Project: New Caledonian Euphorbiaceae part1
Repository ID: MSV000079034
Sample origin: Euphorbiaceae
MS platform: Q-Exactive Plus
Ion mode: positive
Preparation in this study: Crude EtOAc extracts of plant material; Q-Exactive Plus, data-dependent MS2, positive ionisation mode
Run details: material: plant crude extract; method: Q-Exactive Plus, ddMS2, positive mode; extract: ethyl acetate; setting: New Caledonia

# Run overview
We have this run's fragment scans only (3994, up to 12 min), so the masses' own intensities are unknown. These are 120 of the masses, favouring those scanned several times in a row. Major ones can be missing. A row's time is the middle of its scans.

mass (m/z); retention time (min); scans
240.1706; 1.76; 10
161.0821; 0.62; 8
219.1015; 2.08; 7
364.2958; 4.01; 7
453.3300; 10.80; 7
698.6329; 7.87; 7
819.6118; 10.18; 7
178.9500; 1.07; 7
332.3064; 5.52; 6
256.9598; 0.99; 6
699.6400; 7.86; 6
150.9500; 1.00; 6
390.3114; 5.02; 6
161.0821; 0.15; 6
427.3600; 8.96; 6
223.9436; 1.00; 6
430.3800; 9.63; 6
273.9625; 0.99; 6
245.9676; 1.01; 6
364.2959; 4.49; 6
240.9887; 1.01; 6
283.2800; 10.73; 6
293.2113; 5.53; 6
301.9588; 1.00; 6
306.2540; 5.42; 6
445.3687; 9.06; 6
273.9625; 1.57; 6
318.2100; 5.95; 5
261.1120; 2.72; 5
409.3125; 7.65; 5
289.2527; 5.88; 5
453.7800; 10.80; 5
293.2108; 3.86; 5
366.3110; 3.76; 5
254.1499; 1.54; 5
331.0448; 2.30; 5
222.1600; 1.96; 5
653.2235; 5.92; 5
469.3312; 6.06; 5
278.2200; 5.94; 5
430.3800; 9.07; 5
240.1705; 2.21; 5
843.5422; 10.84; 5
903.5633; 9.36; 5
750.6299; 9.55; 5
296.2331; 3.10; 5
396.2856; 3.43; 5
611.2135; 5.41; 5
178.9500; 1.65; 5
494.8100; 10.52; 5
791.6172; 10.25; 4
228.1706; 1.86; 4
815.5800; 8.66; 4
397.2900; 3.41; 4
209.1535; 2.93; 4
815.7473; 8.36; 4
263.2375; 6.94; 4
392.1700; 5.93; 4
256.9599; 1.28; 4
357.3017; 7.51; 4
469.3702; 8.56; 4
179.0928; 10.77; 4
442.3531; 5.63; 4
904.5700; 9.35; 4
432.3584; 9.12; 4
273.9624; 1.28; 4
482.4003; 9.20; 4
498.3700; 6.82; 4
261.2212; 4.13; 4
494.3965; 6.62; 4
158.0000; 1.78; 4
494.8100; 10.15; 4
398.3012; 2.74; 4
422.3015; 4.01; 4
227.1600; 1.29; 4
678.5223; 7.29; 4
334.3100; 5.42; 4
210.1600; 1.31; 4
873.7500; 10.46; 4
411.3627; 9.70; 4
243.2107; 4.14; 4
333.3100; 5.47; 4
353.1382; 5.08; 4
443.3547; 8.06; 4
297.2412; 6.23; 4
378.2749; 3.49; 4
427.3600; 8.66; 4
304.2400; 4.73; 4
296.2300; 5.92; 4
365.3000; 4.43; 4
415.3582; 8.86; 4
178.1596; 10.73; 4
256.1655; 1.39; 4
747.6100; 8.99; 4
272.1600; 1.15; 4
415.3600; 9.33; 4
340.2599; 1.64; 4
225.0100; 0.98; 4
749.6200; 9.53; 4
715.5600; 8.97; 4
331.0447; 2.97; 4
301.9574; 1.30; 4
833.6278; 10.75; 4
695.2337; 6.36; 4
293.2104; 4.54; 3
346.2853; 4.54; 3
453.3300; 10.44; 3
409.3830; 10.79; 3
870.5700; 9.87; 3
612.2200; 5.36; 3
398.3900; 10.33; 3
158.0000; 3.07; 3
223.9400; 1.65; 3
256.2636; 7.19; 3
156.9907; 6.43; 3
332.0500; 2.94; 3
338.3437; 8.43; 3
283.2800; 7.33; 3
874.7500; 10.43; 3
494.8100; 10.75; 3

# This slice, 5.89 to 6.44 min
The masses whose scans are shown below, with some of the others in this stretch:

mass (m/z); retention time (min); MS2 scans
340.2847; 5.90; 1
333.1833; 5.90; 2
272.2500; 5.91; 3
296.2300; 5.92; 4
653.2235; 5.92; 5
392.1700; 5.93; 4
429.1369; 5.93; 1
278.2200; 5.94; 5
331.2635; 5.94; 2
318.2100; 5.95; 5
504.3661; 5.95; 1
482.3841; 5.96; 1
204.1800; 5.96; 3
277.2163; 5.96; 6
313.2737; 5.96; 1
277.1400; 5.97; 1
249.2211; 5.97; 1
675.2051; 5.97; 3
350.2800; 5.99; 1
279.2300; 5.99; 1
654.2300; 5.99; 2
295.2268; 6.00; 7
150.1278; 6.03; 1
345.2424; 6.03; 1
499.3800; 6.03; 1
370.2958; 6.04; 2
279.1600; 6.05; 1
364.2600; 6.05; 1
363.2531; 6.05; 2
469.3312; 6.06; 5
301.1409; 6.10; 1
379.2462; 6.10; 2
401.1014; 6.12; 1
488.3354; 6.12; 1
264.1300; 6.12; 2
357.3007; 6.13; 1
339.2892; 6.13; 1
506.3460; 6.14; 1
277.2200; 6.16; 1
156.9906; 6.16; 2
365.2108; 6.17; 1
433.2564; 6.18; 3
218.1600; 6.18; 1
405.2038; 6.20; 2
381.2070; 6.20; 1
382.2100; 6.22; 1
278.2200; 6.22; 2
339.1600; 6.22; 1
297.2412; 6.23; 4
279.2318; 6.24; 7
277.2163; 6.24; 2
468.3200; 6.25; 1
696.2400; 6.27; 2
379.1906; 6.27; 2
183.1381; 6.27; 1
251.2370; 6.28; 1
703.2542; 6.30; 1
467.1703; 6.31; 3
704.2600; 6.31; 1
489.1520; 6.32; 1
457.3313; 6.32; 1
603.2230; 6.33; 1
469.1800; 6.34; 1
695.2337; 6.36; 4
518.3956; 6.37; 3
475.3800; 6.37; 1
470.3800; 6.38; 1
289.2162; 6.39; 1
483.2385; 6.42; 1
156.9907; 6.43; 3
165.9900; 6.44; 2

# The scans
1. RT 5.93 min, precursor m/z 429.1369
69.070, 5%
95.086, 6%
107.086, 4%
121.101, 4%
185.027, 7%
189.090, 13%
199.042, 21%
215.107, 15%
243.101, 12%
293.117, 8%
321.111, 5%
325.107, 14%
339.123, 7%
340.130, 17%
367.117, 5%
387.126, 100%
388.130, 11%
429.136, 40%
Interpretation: By mass alone: 95.086 C7H11+.

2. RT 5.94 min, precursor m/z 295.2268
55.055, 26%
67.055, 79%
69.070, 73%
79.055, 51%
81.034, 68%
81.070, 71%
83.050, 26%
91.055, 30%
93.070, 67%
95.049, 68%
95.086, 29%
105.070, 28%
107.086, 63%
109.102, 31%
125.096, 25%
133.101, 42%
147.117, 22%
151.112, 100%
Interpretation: Fragment formulas: 151.112 C10H15O+, 95.049 C6H7O+, 81.070 C6H9+, 81.034 C5H5O+, 69.070 C5H9+, 67.055 C5H7+. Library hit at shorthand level: FA 18:3;O | C18H30O3 | [M+H]+. Compound class: fatty acid.

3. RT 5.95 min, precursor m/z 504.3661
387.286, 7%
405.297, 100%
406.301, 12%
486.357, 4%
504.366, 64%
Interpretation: Unknown.

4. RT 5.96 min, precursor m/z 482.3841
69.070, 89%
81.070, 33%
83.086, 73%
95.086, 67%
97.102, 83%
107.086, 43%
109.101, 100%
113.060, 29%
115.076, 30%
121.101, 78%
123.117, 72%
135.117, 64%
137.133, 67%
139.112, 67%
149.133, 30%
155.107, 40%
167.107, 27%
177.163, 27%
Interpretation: By mass alone: 109.101 C8H13+, 97.102 C7H13+, 95.086 C7H11+, 83.086 C6H11+, 69.070 C5H9+.

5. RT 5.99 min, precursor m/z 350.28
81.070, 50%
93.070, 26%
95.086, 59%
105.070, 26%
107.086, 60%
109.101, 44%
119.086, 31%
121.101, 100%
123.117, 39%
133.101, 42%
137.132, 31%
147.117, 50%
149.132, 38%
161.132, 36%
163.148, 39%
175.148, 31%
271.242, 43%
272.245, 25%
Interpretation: By mass alone: 163.148 C12H19+, 109.101 C8H13+, 107.086 C8H11+, 95.086 C7H11+, 81.070 C6H9+.

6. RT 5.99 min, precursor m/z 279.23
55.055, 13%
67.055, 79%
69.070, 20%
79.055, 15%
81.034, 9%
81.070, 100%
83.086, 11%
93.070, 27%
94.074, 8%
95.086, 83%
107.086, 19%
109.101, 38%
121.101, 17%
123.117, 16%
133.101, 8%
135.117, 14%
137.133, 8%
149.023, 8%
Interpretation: Peaks explained: 95.086 C7H11+, 81.070 C6H9+. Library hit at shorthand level: FA 18:2;O | C18H32O3 | [M+H-H2O]+.

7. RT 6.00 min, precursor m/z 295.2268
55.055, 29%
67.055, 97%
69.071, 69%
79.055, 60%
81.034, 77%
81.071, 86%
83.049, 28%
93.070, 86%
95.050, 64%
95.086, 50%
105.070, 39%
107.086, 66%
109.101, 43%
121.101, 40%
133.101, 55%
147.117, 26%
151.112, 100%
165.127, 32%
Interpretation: Peaks explained: 151.112 C10H15O+, 67.055 C5H7+. FA 18:3;O, C18H30O3, [M+H]+ (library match).

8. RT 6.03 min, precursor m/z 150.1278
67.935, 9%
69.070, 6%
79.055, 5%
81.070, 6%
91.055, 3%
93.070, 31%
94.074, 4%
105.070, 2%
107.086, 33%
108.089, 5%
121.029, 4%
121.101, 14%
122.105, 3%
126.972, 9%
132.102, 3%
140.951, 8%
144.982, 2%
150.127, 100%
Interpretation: By mass alone: 107.086 C8H11+, 93.070 C7H9+, 81.070 C6H9+, 79.055 C6H7+, 69.070 C5H9+.

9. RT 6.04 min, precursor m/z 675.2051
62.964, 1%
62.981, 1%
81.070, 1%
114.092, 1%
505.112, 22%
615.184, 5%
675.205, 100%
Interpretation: By mass alone: 81.070 C6H9+.

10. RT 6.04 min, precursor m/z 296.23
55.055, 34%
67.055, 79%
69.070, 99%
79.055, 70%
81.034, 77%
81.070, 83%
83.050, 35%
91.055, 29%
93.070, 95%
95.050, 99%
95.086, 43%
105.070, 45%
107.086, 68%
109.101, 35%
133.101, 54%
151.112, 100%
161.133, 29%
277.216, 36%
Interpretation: Tentatively the lipid FA 18:3;O (C18H30O3, [M+H]+). The selected precursor is its M+1 isotope peak. Estimated probability 0.52.

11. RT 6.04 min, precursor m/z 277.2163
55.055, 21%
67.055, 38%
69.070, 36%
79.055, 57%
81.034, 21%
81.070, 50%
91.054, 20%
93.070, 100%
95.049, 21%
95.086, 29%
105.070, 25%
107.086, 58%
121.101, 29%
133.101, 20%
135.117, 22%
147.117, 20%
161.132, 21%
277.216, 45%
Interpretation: Assigned product ions: 107.086 C8H11+, 93.070 C7H9+, 81.070 C6H9+, 79.055 C6H7+. FA 18:4, C18H28O2, [M+H]+ (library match). Compound class: fatty acid.

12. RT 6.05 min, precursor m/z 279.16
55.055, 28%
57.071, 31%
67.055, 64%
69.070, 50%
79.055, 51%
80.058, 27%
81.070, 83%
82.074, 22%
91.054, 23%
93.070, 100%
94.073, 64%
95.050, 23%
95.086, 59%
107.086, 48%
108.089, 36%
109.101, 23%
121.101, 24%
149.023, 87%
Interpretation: By mass alone: 95.086 C7H11+, 93.070 C7H9+, 81.070 C6H9+, 79.055 C6H7+, 67.055 C5H7+.

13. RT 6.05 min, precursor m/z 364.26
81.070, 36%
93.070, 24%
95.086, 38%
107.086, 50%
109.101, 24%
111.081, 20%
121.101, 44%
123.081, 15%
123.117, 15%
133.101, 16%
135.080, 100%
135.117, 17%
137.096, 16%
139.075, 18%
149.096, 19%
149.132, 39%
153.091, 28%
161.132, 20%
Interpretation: By mass alone: 149.132 C11H17+, 107.086 C8H11+, 95.086 C7H11+, 93.070 C7H9+, 81.070 C6H9+.

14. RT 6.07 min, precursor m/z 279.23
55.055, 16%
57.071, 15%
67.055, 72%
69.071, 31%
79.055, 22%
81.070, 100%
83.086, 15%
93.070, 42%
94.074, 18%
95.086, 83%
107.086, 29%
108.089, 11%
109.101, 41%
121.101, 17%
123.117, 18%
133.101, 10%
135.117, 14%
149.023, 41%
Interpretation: Fragment formulas: 109.101 C8H13+, 95.086 C7H11+, 93.070 C7H9+, 81.070 C6H9+, 69.071 C5H9+, 67.055 C5H7+. FA 18:2;O, C18H32O3, [M+H-H2O]+ (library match). Class: fatty acid.

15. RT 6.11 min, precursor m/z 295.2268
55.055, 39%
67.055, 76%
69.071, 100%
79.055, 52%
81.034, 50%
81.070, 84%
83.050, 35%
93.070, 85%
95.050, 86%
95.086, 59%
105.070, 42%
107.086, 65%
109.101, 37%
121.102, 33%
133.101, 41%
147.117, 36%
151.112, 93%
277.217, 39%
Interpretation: Peaks explained: 151.112 C10H15O+, 95.050 C6H7O+, 69.071 C5H9+. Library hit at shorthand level: FA 18:3;O | C18H30O3 | [M+H]+. Class: fatty acid.

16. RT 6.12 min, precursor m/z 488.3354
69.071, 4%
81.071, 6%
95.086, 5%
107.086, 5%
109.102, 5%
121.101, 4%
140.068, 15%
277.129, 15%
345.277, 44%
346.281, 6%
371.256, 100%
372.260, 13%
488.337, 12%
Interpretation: By mass alone: 107.086 C8H11+, 81.071 C6H9+.

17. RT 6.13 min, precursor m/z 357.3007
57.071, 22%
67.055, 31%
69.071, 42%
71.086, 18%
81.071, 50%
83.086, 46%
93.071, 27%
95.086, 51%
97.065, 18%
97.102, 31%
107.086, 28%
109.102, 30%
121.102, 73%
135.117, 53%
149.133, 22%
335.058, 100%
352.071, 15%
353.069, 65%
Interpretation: Peaks explained: 97.102 C7H13+, 95.086 C7H11+, 83.086 C6H11+, 81.071 C6H9+, 69.071 C5H9+, 67.055 C5H7+. C21H41O4+ fits the precursor's mass; [M+H]+ of C21H40O4. Structure not assigned.

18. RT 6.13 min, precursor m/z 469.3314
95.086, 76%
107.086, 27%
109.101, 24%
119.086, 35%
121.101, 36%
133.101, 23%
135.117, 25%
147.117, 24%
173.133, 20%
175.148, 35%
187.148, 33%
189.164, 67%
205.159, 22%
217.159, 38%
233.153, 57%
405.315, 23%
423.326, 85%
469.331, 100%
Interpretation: Neutral losses: CH2O2 (formic acid (or H2O + CO)) to 423.326. Level 3: C30H44O4 | [M+H]+ | CC1(C(=O)O)CCC2(C)CCC3(C)C(=C2C1)CC(=O)C1C2(C)CCC(=O)C(C)(C)C2CCC13C or isomer

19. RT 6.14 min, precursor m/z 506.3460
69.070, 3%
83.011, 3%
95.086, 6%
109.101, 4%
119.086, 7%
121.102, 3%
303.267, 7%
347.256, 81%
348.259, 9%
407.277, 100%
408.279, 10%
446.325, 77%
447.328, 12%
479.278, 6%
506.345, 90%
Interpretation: By mass alone: 119.086 C9H11+, 95.086 C7H11+.

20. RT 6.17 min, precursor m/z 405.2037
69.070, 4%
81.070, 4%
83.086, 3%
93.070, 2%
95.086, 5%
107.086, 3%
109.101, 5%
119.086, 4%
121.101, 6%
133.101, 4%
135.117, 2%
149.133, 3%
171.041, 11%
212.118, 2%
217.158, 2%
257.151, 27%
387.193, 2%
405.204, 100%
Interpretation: By mass alone: 119.086 C9H11+, 109.101 C8H13+, 95.086 C7H11+, 81.070 C6H9+, 69.070 C5H9+.

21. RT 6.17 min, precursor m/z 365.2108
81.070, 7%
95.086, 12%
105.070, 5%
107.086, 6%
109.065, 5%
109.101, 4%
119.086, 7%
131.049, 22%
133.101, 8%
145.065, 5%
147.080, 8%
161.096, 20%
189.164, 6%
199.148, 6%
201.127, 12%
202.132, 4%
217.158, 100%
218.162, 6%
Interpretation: By mass alone: 119.086 C9H11+, 107.086 C8H11+, 105.070 C8H9+, 95.086 C7H11+, 81.070 C6H9+.

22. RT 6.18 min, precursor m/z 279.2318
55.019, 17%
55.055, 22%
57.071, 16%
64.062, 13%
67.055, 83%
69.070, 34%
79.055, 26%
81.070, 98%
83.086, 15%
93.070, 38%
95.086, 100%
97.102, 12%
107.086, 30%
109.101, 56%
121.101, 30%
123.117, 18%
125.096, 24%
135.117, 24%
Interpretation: Fragments: 109.101 C8H13+, 95.086 C7H11+, 93.070 C7H9+, 81.070 C6H9+, 69.070 C5H9+, 67.055 C5H7+. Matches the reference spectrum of FA 18:2;O: C18H32O3, ion [M+H-H2O]+. Belongs to fatty acid.

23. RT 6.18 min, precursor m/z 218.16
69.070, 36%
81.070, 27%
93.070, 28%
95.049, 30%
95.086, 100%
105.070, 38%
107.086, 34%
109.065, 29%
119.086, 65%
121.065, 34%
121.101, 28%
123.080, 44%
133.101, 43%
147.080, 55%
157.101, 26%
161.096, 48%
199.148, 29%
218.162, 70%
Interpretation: Not annotated.

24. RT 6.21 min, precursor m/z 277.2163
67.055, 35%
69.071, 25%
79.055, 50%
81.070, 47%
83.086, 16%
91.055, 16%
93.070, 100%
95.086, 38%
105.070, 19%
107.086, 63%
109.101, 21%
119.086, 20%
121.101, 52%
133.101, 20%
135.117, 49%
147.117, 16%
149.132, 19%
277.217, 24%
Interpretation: Fragment formulas: 107.086 C8H11+, 95.086 C7H11+, 93.070 C7H9+, 81.070 C6H9+, 79.055 C6H7+, 67.055 C5H7+. Lipid FA 18:4 (C18H28O2, [M+H]+), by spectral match. Class: fatty acid.

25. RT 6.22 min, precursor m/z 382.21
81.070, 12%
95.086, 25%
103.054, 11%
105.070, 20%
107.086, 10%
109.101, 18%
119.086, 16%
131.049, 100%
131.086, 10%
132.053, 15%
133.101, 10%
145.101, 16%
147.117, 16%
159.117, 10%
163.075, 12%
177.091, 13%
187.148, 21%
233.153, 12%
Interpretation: Ion formula probably C24H29O4+. The selected precursor is its M+1 isotope peak. Estimated probability 0.58.

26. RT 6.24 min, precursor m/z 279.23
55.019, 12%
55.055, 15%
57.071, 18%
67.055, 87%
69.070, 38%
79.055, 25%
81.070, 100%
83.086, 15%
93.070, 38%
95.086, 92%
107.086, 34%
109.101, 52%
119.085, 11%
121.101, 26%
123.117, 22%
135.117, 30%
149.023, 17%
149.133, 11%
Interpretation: Fragment formulas: 109.101 C8H13+, 95.086 C7H11+, 93.070 C7H9+, 81.070 C6H9+, 69.070 C5H9+, 67.055 C5H7+. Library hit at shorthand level: FA 18:2;O | C18H32O3 | [M+H-H2O]+. Compound class: fatty acid.

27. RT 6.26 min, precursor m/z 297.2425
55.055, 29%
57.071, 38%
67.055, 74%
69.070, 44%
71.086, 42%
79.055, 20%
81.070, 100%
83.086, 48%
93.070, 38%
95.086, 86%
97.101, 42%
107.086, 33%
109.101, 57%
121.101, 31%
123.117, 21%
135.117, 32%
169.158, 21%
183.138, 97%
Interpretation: Assigned ions: 95.086 C7H11+, 81.070 C6H9+, 67.055 C5H7+. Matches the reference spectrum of FA 18:2;O: C18H32O3, ion [M+H]+.

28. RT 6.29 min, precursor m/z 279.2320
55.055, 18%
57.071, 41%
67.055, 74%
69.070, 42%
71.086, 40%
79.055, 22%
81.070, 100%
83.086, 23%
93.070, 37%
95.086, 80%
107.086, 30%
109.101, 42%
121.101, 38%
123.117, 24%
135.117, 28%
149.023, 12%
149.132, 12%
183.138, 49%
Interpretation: Fragments: 95.086 C7H11+, 81.070 C6H9+, 69.070 C5H9+, 67.055 C5H7+. Lipid FA 18:2;O (C18H32O3, [M+H-H2O]+), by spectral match. Only the carbons, unsaturation and extra oxygens of the chain are known. Compound class: fatty acid.

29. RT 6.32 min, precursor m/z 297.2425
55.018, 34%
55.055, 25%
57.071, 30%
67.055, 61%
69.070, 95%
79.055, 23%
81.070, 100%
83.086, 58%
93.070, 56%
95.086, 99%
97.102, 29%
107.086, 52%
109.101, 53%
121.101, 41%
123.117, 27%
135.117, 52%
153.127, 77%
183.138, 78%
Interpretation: [M+H]+ of FA 18:2;O, C18H32O3; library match, given at the level the spectrum supports.

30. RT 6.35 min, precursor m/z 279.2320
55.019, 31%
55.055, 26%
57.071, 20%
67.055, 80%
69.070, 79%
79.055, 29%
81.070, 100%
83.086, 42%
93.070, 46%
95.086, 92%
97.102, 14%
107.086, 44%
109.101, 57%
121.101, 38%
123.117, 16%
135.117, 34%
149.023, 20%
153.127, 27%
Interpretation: Fragment formulas: 95.086 C7H11+, 81.070 C6H9+. FA 18:2;O, C18H32O3, [M+H-H2O]+ (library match). Belongs to fatty acid.

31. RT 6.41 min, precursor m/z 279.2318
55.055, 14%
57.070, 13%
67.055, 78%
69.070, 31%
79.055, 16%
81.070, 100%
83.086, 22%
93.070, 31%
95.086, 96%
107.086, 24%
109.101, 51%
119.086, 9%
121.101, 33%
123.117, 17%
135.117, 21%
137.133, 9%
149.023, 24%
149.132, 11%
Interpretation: Assigned ions: 95.086 C7H11+, 81.070 C6H9+. C18H32O3, seen as [M+H-H2O]+: FA 18:2;O.

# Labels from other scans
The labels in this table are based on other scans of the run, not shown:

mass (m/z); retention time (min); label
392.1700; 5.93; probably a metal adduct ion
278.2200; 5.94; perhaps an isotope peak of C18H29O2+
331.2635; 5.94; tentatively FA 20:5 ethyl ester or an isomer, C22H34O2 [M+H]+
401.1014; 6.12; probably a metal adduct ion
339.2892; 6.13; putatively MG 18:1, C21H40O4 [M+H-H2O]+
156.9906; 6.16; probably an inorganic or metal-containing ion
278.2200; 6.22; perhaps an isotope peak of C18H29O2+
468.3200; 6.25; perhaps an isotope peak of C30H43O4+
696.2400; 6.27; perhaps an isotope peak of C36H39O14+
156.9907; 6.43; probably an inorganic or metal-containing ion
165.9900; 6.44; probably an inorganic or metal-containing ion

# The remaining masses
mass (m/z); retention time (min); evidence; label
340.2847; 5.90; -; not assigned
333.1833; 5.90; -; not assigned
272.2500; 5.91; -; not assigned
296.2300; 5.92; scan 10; perhaps an isotope peak of C18H31O3+
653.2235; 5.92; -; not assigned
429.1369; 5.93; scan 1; not assigned
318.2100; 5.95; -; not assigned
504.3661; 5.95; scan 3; not assigned
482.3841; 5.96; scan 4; not assigned
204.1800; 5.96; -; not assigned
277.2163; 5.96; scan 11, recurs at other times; putatively FA 18:4, C18H28O2 [M+H]+ (perhaps background, or a peak's tail)
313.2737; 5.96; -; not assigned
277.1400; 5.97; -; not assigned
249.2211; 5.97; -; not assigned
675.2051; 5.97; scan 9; not assigned
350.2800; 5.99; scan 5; not assigned
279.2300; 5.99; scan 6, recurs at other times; putatively FA 18:2;O, C18H32O3 [M+H-H2O]+ (perhaps background, or a peak's tail)
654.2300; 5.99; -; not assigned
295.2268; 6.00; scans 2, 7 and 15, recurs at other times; putatively FA 18:3;O, C18H30O3 [M+H]+ (perhaps background, or a peak's tail)
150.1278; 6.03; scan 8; not assigned
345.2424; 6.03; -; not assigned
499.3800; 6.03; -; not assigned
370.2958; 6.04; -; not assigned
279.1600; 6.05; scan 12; not assigned
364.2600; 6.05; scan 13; not assigned
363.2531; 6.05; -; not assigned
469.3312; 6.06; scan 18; tentatively CC1(C(=O)O)CCC2(C)CCC3(C)C(=C2C1)CC(=O)C1C2(C)CCC(=O)C(C)(C)C2CCC13C or an isomer, C30H44O4 [M+H]+
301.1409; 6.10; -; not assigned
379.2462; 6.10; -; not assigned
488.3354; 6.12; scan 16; not assigned
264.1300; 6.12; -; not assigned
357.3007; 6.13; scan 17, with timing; probably [M+H]+ of the molecule that gives 339.2892 (putatively MG 18:1)
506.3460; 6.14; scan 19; not assigned
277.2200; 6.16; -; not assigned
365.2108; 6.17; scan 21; not assigned
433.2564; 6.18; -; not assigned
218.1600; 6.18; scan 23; not assigned
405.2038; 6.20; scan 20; not assigned
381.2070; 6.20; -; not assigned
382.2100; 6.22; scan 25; perhaps an isotope peak of C24H29O4+
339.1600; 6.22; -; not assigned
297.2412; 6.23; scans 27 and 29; putatively FA 18:2;O, C18H32O3 [M+H]+
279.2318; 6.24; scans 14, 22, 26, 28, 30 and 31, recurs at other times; putatively FA 18:2;O, C18H32O3 [M+H-H2O]+ (perhaps background, or a peak's tail)
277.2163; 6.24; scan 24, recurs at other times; putatively FA 18:4, C18H28O2 [M+H]+ (perhaps background, or a peak's tail)
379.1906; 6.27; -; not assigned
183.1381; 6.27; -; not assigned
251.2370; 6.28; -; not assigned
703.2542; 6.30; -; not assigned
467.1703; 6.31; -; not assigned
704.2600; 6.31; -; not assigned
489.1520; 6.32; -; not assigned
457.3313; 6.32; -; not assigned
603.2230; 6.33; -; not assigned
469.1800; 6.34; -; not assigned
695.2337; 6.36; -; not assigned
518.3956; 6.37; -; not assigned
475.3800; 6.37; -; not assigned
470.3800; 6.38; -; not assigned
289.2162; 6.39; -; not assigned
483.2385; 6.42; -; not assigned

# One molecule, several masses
- At 6.13 min, 2 masses probably come from one molecule, putatively MG 18:1 (C21H40O4): 339.2892 [M+H-H2O]+ and 357.3007 [M+H]+.